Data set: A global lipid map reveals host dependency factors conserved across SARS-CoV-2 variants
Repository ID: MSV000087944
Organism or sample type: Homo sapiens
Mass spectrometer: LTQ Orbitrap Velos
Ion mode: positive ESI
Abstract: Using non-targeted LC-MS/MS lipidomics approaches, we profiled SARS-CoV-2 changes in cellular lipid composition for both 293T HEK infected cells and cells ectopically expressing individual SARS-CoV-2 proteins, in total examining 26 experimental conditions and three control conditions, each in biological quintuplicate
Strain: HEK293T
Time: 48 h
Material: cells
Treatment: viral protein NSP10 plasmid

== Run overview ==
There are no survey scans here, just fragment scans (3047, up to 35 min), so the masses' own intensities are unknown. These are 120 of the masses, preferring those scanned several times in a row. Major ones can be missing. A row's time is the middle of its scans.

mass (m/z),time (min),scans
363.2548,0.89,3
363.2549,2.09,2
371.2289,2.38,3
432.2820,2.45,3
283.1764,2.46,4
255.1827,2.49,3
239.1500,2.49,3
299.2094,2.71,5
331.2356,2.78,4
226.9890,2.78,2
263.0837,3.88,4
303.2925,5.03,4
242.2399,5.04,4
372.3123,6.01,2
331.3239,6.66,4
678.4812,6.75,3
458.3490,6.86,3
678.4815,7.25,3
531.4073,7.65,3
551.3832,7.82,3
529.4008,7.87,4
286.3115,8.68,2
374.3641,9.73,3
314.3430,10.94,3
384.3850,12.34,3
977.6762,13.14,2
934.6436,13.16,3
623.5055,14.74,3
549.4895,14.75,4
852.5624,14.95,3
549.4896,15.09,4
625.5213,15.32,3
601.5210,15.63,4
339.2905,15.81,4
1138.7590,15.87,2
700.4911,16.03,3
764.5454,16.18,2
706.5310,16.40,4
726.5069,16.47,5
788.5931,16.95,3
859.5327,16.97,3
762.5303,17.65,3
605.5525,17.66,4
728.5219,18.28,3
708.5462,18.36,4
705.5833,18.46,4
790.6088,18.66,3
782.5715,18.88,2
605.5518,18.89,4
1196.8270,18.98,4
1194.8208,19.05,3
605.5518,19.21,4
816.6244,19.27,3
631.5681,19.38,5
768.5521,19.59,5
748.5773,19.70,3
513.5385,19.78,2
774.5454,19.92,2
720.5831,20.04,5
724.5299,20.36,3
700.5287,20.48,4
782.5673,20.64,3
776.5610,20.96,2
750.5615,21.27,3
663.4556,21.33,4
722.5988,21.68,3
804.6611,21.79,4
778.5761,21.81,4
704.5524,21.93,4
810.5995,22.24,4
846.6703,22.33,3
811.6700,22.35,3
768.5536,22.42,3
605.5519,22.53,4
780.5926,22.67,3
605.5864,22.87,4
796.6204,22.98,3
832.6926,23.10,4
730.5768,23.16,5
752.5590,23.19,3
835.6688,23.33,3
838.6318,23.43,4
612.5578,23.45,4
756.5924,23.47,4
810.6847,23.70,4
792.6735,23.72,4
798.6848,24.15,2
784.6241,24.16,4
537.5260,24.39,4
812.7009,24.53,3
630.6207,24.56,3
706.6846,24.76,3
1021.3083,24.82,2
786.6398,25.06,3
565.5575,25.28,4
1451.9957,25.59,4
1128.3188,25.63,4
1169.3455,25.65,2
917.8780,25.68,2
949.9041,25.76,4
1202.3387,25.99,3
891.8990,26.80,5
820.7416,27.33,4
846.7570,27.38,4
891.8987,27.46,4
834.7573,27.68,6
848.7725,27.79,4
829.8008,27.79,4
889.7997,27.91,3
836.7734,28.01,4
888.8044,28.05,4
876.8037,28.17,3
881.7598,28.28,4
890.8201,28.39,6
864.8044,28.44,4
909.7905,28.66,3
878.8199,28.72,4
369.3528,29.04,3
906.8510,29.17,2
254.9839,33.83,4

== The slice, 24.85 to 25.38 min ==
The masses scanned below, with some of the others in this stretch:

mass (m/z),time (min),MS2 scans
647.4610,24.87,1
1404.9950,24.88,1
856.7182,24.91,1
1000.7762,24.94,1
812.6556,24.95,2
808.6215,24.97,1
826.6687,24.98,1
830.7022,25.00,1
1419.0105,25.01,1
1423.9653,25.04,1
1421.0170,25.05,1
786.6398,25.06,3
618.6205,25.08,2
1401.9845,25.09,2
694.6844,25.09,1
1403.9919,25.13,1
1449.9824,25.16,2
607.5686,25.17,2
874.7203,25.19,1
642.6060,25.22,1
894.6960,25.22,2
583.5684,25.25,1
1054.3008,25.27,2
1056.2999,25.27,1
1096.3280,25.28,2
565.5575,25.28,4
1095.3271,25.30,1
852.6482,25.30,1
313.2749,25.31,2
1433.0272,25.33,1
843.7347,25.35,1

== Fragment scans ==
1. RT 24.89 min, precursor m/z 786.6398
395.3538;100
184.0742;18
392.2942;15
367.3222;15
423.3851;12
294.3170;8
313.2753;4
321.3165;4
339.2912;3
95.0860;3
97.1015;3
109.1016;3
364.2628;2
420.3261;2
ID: Tentatively the lipid PE O-40:2 (C45H88NO7P, [M+H]+). (p = 0.55).
Peak assignments: m/z 184.0742 C5H15NO4P+ | m/z 294.3170 C20H40N+ | m/z 313.2753 C19H37O3+ | m/z 321.3165 C22H41O+ | m/z 367.3222 C23H43O3+ | m/z 392.2942 C20H43NO4P+ | m/z 395.3538 C25H47O3+ | m/z 423.3851 C27H51O3+

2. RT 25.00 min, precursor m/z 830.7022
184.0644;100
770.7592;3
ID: Tentative composition C48H97NO7P+. This scan alone may not settle the call.

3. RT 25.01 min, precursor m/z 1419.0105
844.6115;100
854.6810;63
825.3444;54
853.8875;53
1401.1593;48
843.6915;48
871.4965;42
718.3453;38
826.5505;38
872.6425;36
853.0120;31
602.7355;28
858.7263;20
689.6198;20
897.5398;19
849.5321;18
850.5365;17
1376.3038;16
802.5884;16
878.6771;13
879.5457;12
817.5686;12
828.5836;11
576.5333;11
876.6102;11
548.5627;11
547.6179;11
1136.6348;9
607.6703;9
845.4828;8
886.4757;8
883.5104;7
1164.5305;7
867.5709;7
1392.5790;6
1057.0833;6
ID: Tentative composition C77H146NO17P2+. This scan alone may not settle the call. Some main peaks are unassigned, so the spectrum may be mixed.

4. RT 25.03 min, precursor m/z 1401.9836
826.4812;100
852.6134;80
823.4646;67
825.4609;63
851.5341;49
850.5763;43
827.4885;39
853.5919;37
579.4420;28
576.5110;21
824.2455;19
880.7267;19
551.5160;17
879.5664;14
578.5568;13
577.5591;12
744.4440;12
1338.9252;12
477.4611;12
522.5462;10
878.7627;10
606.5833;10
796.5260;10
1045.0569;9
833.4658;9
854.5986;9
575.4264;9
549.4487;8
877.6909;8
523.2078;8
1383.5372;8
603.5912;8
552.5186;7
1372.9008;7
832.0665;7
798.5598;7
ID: Tentative composition C77H143O17P2+. This ion alone may not settle the call. Some main peaks are unassigned, so the spectrum may be mixed.

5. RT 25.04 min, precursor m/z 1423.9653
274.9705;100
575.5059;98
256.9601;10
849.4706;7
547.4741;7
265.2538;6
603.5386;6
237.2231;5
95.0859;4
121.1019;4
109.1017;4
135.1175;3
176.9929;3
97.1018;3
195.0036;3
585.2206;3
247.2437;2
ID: Tentatively the lipid CL 68:4 (C77H142O17P2, [M+Na]+). (p = 0.53).
Peak assignments: m/z 95.0859 C7H11+ | m/z 121.1019 C9H13+ | m/z 237.2231 C16H29O+ | m/z 256.9601 C3H8NaO8P2+ | m/z 265.2538 C18H33O+ | m/z 274.9705 C3H10NaO9P2+

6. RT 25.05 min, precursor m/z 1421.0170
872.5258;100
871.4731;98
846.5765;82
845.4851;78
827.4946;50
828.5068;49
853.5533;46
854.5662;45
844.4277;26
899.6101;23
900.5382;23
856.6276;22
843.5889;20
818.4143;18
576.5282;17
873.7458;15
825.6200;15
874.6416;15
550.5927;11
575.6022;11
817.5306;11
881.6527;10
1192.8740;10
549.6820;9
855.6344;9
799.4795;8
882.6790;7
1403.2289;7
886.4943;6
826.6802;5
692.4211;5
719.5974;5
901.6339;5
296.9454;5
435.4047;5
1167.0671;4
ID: Tentative composition C77H146NO17P2+. What was isolated is the M+2 isotope of that ion.

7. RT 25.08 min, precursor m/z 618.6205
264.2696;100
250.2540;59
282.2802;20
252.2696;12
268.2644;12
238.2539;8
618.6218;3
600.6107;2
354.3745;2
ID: The ion is C41H80NO2+. (p = 1.00). Class: Sphingolipids.
Peak assignments: m/z 238.2539 C16H32N+ | m/z 250.2540 C17H32N+ | m/z 252.2696 C17H34N+ | m/z 264.2696 C18H34N+ | m/z 268.2644 C17H34NO+ | m/z 282.2802 C18H36NO+ | m/z 618.6218 C41H80NO2+ precursor

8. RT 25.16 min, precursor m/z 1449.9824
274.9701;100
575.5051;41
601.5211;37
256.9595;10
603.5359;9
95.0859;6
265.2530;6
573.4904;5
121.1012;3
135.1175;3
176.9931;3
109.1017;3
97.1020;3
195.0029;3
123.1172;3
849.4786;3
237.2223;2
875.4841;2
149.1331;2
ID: Tentative composition C79H144NaO17P2+. (p = 0.64).
Peak assignments: m/z 95.0859 C7H11+ | m/z 256.9595 C3H8NaO8P2+ | m/z 265.2530 C18H33O+ | m/z 274.9701 C3H10NaO9P2+

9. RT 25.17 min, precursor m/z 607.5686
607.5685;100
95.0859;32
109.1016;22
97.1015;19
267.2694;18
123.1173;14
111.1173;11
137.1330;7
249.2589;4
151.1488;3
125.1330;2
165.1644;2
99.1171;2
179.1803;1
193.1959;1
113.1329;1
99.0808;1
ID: The ion is C39H75O4+. (p = 1.00). Class: Glycerolipids.
Peak assignments: m/z 95.0859 C7H11+ | m/z 97.1015 C7H13+ | m/z 99.1171 C7H15+ | m/z 109.1016 C8H13+ | m/z 111.1173 C8H15+ | m/z 123.1173 C9H15+ | m/z 125.1330 C9H17+ | m/z 137.1330 C10H17+ | m/z 151.1488 C11H19+ | m/z 165.1644 C12H21+ | m/z 249.2589 C18H33+ | m/z 267.2694 C18H35O+ | m/z 607.5685 C39H75O4+ precursor

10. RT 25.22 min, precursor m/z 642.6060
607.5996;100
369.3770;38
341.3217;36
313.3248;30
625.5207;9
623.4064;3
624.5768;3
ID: Tentative composition C39H80NO5+. Some main peaks are unassigned, so the spectrum may be mixed.

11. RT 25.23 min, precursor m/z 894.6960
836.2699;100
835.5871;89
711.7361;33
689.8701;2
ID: Tentative composition C50H98NNaO8P+. This ion alone may not settle the call. Some main peaks are unassigned, so the spectrum may be mixed.

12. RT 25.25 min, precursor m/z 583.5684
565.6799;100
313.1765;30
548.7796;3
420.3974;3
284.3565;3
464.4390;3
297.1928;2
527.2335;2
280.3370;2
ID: Tentative composition C37H75O4+. This scan alone may not settle the call. Some main peaks are unassigned, so the spectrum may be mixed.

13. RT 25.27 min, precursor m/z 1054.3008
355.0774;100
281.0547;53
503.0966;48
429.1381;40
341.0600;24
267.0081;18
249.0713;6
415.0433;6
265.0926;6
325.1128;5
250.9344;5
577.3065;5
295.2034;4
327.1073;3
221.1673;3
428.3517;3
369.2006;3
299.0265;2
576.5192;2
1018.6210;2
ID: Reads as siloxane background ion. This scan alone may not settle the call. (p = 0.93)

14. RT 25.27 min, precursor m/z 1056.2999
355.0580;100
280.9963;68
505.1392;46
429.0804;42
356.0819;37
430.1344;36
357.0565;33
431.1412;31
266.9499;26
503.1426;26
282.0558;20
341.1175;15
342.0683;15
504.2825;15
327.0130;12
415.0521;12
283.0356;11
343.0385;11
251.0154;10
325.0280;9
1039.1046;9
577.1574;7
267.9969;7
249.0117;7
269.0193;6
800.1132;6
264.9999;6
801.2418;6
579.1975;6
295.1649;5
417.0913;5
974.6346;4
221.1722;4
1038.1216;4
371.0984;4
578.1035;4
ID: Reads as siloxane background ion. This scan alone may not settle the call. (p = 0.93)

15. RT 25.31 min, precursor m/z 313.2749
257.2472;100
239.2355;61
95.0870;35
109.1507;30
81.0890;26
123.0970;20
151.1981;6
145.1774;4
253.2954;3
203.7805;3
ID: Likely formula C19H36O3 ([M+H]+, ion C19H37O3+).

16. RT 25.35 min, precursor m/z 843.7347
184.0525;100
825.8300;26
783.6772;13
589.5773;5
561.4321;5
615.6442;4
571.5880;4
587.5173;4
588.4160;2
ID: Probably SM 44:1;O2, C49H99N2O6P, as [M+H]+. This scan alone may not settle the call. (p = 0.75).
Peak assignments: m/z 783.6772 C46H92N2O5P+ (C3H8O lost)

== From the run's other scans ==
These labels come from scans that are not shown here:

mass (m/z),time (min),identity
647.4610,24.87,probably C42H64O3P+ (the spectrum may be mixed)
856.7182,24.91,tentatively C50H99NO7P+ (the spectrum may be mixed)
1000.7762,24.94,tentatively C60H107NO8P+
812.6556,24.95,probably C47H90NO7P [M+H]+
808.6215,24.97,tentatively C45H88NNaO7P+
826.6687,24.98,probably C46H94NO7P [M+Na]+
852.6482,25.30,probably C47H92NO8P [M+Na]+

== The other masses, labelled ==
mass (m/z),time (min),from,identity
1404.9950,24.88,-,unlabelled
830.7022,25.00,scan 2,tentatively C48H97NO7P+
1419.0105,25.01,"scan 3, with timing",probably [M+NH4]+ of the molecule that gives 1423.9653 (tentatively CL 68:4)
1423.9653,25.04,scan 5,"tentatively CL 68:4, C77H142O17P2 [M+Na]+"
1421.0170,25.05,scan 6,perhaps an isotope peak of C77H146NO17P2+
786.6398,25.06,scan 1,"tentatively PE O-40:2, C45H88NO7P [M+H]+"
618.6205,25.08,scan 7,C41H80NO2+
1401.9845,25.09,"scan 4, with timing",probably [M+H]+ of the molecule that gives 1423.9653 (tentatively CL 68:4)
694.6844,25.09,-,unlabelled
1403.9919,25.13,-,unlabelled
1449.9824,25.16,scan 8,tentatively C79H144NaO17P2+
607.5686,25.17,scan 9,C39H75O4+
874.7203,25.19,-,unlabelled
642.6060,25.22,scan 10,tentatively C39H80NO5+ (the spectrum may be mixed)
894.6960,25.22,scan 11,tentatively C50H98NNaO8P+ (the spectrum may be mixed)
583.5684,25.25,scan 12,tentatively C37H75O4+ (the spectrum may be mixed)
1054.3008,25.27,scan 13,probably a siloxane background ion
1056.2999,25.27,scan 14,probably a siloxane background ion
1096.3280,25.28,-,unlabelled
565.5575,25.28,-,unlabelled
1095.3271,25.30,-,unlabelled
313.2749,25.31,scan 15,probably C19H36O3 [M+H]+
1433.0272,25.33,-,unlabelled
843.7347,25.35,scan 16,"likely SM 44:1;O2, C49H99N2O6P [M+H]+"

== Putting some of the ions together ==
- At 25.04 min, 3 masses probably come from one molecule, tentatively CL 68:4 (C77H142O17P2): 1423.9653 [M+Na]+, 1401.9845 [M+H]+ and 1419.0105 [M+NH4]+.